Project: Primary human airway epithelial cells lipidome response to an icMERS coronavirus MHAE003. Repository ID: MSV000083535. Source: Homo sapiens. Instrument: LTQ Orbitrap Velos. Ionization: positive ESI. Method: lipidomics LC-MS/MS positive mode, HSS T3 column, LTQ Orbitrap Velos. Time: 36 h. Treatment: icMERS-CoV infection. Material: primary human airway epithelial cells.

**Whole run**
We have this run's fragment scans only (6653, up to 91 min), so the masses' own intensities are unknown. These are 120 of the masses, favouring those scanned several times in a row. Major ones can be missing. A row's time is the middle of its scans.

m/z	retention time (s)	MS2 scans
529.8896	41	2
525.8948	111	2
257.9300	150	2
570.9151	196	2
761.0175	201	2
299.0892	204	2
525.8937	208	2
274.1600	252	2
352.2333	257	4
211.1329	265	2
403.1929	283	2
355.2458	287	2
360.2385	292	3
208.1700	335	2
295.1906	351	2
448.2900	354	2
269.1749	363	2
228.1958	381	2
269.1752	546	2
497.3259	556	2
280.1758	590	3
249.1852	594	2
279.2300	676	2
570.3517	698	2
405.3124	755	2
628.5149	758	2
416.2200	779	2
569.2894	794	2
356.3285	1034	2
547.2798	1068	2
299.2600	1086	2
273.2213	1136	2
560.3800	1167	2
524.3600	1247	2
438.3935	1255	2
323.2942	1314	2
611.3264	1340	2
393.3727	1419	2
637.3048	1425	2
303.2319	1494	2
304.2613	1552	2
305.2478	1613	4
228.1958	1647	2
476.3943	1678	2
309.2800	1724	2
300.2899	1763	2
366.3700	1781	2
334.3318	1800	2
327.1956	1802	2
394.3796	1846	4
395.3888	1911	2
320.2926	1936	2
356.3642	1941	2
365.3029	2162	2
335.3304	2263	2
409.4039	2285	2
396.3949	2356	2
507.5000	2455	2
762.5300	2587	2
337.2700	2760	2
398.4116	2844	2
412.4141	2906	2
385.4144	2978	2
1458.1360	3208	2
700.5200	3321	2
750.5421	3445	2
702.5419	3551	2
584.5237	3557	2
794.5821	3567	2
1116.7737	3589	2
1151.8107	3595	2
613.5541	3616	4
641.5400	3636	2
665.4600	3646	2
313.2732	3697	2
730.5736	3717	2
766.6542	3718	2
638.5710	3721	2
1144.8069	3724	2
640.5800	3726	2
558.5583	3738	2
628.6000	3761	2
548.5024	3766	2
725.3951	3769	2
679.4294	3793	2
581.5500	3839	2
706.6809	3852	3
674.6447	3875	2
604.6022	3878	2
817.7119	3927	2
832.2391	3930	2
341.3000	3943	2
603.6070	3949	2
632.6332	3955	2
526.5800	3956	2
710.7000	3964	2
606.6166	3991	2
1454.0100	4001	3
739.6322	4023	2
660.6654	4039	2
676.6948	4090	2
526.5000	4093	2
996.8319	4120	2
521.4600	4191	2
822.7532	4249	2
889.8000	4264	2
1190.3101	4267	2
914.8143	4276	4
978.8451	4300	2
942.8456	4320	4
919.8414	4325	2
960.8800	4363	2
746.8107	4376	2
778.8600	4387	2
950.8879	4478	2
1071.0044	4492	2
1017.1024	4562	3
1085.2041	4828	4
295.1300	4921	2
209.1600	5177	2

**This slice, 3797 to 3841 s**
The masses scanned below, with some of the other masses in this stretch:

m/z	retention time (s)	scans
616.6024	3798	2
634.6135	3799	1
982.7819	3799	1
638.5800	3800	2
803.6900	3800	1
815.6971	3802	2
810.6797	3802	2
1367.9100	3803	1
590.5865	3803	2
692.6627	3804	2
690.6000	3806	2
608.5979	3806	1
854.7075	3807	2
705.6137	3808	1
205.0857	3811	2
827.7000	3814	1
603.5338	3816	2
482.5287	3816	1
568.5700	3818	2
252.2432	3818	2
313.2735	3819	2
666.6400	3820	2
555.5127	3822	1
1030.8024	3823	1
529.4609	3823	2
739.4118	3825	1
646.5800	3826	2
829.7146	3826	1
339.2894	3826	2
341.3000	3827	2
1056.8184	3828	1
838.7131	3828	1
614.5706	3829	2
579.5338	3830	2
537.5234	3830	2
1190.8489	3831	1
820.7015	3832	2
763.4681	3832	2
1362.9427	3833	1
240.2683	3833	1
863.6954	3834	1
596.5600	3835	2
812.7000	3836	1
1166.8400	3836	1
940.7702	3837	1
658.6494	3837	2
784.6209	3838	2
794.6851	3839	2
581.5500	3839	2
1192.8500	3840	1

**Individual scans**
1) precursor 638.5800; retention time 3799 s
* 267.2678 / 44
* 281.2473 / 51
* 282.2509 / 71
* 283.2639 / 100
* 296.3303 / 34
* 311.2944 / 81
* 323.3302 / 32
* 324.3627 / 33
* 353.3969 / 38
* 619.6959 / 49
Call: Ion formula C41H77NNaO2+; adduct and structure open. This ion alone may not settle the call. (p = 0.90).
Fragment ions: 324.3627 C22H46N+; 323.3302 C22H43O+; 311.2944 C20H39O2+; 296.3303 C20H42N+; 283.2639 C18H35O2+; 267.2678 C18H35O+

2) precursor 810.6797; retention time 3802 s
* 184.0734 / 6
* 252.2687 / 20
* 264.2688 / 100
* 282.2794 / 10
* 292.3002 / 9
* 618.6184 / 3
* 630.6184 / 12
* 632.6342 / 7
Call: hexosylceramide; HexCer 18:1;O2/24:1; C48H91NO8; [M+H]+. Double-bond positions are not determined.
Fragment ions: 632.6342 C42H82NO2+; 630.6184 C42H80NO2+; 292.3002 C20H38N+; 282.2794 C18H36NO+; 264.2688 C18H34N+; 252.2687 C17H34N+

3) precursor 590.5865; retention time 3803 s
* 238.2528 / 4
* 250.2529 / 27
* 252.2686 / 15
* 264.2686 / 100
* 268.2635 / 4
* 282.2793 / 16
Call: Lipid: Cer 18:1;O2/21:0 (C39H77NO3, [M+H-H2O]+). Double-bond positions are not determined.
Fragment ions: 282.2793 C18H36NO+; 268.2635 C17H34NO+; 264.2686 C18H34N+; 252.2686 C17H34N+; 250.2529 C17H32N+

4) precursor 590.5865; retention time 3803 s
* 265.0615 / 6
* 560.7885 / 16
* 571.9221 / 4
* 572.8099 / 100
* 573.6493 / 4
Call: Ion formula C39H76NO2+; adduct and structure open. A better scan would help confirm this. Much of the strong signal is not assigned to this ion.

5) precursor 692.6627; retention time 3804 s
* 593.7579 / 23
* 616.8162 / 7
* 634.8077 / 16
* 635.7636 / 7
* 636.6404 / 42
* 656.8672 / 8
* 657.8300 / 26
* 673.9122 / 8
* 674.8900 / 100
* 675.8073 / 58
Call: Likely inorganic or metal-containing ion. A better scan would help confirm this. (p = 0.78)

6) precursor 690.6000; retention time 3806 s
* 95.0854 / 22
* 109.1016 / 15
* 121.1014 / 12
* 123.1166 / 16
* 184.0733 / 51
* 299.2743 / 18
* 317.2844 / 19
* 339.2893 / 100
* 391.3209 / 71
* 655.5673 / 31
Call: Lipid: DG 18:1_22:3 (C43H76O5, [M+NH4]+).
Fragment ions: 655.5673 C43H75O4+ (loss of H2O + NH3); 391.3209 C25H43O3+; 339.2893 C21H39O3+; 317.2844 C22H37O+; 299.2743 C22H35+; 123.1166 C9H15+; 121.1014 C9H13+; 109.1016 C8H13+; 95.0854 C7H11+

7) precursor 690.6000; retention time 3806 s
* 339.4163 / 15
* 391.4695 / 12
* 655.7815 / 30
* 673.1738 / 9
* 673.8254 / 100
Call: Ion formula C43H80NO5+; adduct and structure open. A better scan would help confirm this. Much of the strong signal is not assigned to this ion.

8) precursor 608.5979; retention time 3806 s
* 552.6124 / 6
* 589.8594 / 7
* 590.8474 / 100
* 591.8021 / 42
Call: Ion formula C39H78NO3+; adduct and structure open. A better scan would help confirm this.

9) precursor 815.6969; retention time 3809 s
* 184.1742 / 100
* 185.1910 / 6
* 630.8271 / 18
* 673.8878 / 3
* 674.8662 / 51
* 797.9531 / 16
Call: Best ion formula, uncertain: C47H96N2O6P+. A better scan would help confirm this. Much of the strong signal is not assigned to this ion.

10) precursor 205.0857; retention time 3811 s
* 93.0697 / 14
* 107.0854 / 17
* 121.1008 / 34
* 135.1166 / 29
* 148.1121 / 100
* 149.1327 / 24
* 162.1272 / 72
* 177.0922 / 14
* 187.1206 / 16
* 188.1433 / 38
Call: Best ion formula, uncertain: C12H13O3+. This spectrum alone may not be enough to confirm it.

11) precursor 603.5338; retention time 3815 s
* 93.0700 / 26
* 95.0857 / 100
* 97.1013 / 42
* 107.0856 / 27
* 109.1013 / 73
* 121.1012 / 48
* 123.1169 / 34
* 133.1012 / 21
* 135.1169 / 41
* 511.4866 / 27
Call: Ion C39H71O4+, likely [M+H-H2O]+ of C39H72O5; structure open. (p = 0.87). Class: Glycerolipids.
Fragment ions: 511.4866 C36H63O+ (loss of C3H8O3); 135.1169 C10H15+; 133.1012 C10H13+; 123.1169 C9H15+; 121.1012 C9H13+; 109.1013 C8H13+; 107.0856 C8H11+; 97.1013 C7H13+; 95.0857 C7H11+; 93.0700 C7H9+

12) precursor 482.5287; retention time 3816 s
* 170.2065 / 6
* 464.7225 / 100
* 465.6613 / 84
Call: Best ion formula, uncertain: C32H68NO+.

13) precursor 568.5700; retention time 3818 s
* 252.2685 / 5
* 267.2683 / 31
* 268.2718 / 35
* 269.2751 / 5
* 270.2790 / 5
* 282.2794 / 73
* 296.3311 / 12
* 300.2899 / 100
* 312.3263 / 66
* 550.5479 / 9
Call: Probably Cer 36:0;O2, C36H73NO3, as [M+H]+. (p = 0.77).
Fragment ions: 312.3263 C20H42NO+; 300.2899 C18H38NO2+; 296.3311 C20H42N+; 282.2794 C18H36NO+; 267.2683 C18H35O+; 252.2685 C17H34N+

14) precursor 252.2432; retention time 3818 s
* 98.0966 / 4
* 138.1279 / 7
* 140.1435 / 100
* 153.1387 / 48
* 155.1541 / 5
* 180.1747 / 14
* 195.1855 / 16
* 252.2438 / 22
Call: Ion C15H30N3+, likely [M+H]+ of C15H29N3; structure open. (p = 0.98).
Fragment ions: 252.2438 precursor; 195.1855 C12H23N2+ (loss of C3H7N); 180.1747 C12H22N+ (loss of C3H8N2); 155.1541 C9H19N2+ (loss of C6H11N); 153.1387 C9H17N2+ (loss of C6H13N); 140.1435 C9H18N+; 138.1279 C9H16N+; 98.0966 C6H12N+

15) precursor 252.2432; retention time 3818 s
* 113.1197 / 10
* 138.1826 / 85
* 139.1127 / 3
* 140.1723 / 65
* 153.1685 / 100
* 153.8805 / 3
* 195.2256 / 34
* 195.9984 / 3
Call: Ion formula C15H30N3+; adduct and structure open. A better scan would help confirm this. Much of the strong signal is not assigned to this ion.

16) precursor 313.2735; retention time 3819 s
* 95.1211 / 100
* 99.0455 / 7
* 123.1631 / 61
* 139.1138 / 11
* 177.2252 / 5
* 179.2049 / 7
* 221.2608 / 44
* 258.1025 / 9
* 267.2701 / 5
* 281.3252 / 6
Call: Best ion formula, uncertain: C19H37O3+.

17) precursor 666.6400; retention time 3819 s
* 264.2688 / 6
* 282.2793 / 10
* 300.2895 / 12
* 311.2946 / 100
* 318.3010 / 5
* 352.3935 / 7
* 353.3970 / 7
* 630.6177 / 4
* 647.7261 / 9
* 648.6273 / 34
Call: Ion C42H84NO4+, likely [M+H]+ of C42H83NO4; structure open. (p = 0.91). Class: Sphingolipids.
Fragment ions: 648.6273 C42H82NO3+ (loss of H2O); 352.3935 C24H50N+; 318.3010 C18H40NO3+; 311.2946 C20H39O2+; 300.2895 C18H38NO2+; 282.2793 C18H36NO+; 264.2688 C18H34N+

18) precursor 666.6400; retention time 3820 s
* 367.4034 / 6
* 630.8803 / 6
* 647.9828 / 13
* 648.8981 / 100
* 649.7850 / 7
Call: Best ion formula, uncertain: C42H84NO4+.

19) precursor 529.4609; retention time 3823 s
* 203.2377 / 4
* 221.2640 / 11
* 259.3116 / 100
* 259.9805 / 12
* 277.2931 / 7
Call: Ion formula C35H61O3+; adduct and structure open. A better scan would help confirm this. Much of the strong signal is not assigned to this ion.

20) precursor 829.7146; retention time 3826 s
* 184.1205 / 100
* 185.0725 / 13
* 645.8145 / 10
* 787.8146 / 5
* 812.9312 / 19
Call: Best ion formula, uncertain: C48H98N2O6P+. (p = 0.51)

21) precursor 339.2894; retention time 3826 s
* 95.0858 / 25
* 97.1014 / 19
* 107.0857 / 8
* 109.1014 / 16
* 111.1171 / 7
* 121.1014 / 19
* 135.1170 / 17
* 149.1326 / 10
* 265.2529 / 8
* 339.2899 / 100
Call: Ion C21H39O3+, likely [M+H-H2O]+ of C21H40O4; structure open. (p = 0.84).
Fragment ions: 339.2899 precursor; 265.2529 C18H33O+ (loss of C3H6O2); 149.1326 C11H17+; 135.1170 C10H15+; 121.1014 C9H13+; 111.1171 C8H15+; 109.1014 C8H13+; 107.0857 C8H11+; 97.1014 C7H13+; 95.0858 C7H11+

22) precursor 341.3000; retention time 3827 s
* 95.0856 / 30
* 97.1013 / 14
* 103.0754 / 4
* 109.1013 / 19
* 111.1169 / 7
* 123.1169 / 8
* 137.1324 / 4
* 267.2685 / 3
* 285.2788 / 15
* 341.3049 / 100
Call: Low-mass fragments fit 137.1324 C10H17+, 123.1169 C9H15+, 111.1169 C8H15+, 109.1013 C8H13+, 97.1013 C7H13+, 95.0856 C7H11+.

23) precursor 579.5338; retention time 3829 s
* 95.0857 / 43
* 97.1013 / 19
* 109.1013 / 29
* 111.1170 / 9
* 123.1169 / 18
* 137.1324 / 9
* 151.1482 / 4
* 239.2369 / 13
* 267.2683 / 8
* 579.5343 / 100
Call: Best ion formula, uncertain: C37H71O4+.
Fragment ions: 579.5343 precursor; 267.2683 C18H35O+; 239.2369 C16H31O+; 151.1482 C11H19+; 137.1324 C10H17+; 123.1169 C9H15+; 111.1170 C8H15+; 109.1013 C8H13+; 97.1013 C7H13+; 95.0857 C7H11+

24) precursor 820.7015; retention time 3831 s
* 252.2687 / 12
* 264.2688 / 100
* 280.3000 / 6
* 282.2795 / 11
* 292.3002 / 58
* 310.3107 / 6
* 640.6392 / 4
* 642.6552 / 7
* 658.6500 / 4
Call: Ion C50H94NO7+, likely [M+H-H2O]+ of C50H95NO8; structure open. (p = 0.97). Class: Sphingolipids.
Fragment ions: 658.6500 C44H84NO2+; 642.6552 C44H84NO+; 310.3107 C20H40NO+; 292.3002 C20H38N+; 282.2795 C18H36NO+; 280.3000 C19H38N+; 264.2688 C18H34N+; 252.2687 C17H34N+

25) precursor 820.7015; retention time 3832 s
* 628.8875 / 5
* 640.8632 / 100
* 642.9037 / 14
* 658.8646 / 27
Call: Ion formula C50H94NO7+; adduct and structure open. A better scan would help confirm this. Much of the strong signal is not assigned to this ion.

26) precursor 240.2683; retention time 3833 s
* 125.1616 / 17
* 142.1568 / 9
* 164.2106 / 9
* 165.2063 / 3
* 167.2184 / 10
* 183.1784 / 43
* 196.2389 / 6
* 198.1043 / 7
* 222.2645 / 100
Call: Ion formula C16H34N+; adduct and structure open. A better scan would help confirm this. Much of the strong signal is not assigned to this ion.

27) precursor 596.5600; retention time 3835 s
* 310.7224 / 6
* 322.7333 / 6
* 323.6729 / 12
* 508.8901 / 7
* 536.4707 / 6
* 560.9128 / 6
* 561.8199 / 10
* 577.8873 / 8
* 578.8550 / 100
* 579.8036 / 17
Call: Best ion formula, uncertain: C37H74NO4+. A better scan would help confirm this.

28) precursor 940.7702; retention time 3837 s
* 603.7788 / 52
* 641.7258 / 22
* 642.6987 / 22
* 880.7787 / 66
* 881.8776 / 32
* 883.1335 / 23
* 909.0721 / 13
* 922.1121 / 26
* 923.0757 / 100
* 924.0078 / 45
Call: Best ion formula, uncertain: C55H107NO8P+. A better scan would help confirm this.

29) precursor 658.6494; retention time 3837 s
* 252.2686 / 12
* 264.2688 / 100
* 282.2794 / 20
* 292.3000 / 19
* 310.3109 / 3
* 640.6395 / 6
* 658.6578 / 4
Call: Fragments are those of a ceramide. Mass fits Cer 18:1;O2/26:1, C44H85NO3, as [M+H-H2O]+.
Fragment ions: 658.6578 precursor; 640.6395 C44H82NO+ (loss of H2O); 292.3000 C20H38N+; 282.2794 C18H36NO+; 264.2688 C18H34N+; 252.2686 C17H34N+

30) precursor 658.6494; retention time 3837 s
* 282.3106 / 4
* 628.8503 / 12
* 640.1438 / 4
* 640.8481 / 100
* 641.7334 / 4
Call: Ion formula C44H84NO2+; adduct and structure open. A better scan would help confirm this. Much of the strong signal is not assigned to this ion.

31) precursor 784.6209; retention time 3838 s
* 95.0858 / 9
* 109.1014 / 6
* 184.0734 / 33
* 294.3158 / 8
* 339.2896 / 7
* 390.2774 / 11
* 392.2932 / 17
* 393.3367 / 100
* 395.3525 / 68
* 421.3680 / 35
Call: Ion formula C45H87NO7P+; adduct and structure open. (p = 1.00). Class: Glycerophospholipids.
Fragment ions: 421.3680 C27H49O3+; 395.3525 C25H47O3+; 393.3367 C25H45O3+; 339.2896 C21H39O3+; 294.3158 C20H40N+; 184.0734 C5H15NO4P+; 109.1014 C8H13+; 95.0858 C7H11+

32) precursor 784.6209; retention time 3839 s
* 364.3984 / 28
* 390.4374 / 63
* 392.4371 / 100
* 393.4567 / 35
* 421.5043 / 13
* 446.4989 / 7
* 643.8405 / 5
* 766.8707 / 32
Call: A weak lead: PE 40:1, C45H88NO8P, [M+H-H2O]+. Much of the strong signal is not assigned to this ion.

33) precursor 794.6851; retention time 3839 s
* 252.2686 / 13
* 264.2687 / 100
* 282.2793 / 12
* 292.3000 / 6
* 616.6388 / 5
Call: Ion C48H92NO7+, likely [M+H-H2O]+ of C48H93NO8; structure open. (p = 0.99). Class: Sphingolipids.
Fragment ions: 616.6388 C42H82NO+; 292.3000 C20H38N+; 282.2793 C18H36NO+; 264.2687 C18H34N+; 252.2686 C17H34N+

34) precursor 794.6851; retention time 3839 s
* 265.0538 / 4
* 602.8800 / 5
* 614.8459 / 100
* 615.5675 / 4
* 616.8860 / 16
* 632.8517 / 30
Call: Ion formula C48H92NO7+; adduct and structure open. A better scan would help confirm this. Much of the strong signal is not assigned to this ion.

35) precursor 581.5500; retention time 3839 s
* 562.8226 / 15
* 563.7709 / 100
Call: Best ion formula, uncertain: C37H73O4+. A better scan would help confirm this.

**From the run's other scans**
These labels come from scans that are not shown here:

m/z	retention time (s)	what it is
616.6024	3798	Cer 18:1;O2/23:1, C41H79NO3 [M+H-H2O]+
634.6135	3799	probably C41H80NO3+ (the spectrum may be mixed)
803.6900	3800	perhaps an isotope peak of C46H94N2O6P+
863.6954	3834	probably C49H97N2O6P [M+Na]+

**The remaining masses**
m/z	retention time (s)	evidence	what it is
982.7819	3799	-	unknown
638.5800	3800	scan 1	probably C41H77NNaO2+
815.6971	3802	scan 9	tentatively C47H96N2O6P+ (the spectrum may be mixed)
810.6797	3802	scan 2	HexCer 18:1;O2/24:1, C48H91NO8 [M+H]+
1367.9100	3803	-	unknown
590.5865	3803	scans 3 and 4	Cer 18:1;O2/21:0, C39H77NO3 [M+H-H2O]+
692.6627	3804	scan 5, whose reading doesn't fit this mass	unknown
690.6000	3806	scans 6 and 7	DG 18:1_22:3, C43H76O5 [M+NH4]+
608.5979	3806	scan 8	probably C39H78NO3+
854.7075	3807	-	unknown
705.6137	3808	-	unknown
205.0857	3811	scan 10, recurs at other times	tentatively C12H13O3+ (perhaps background, or a peak's tail)
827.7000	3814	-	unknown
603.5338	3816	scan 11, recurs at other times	probably C39H72O5 [M+H-H2O]+ (perhaps background, or a peak's tail)
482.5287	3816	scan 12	tentatively C32H68NO+
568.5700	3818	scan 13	likely Cer 36:0;O2, C36H73NO3 [M+H]+
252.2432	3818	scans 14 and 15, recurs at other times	probably C15H29N3 [M+H]+ (perhaps background, or a peak's tail)
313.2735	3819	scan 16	tentatively C19H37O3+
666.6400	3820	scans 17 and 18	probably C42H83NO4 [M+H]+
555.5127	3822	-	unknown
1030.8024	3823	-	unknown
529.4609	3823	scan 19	probably C35H61O3+ (the spectrum may be mixed)
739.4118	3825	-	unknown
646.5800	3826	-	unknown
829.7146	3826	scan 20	tentatively C48H98N2O6P+
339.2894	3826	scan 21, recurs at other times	probably C21H40O4 [M+H-H2O]+ (perhaps background, or a peak's tail)
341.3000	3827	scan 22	unknown
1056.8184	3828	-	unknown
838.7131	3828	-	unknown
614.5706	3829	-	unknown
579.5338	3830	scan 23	tentatively C37H71O4+
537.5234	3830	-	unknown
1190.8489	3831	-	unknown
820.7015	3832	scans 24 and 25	probably C50H95NO8 [M+H-H2O]+
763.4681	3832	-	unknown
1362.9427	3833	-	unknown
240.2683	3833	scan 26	probably C16H34N+ (the spectrum may be mixed)
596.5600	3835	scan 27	tentatively C37H74NO4+
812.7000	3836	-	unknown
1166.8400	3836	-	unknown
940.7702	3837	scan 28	tentatively C55H107NO8P+
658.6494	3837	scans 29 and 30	Cer 18:1;O2/26:1, C44H85NO3 [M+H-H2O]+
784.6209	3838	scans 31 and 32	tentatively PE 40:1, C45H88NO8P [M+H-H2O]+ (the spectrum may be mixed)
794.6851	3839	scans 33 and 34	probably C48H93NO8 [M+H-H2O]+
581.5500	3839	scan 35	tentatively C37H73O4+
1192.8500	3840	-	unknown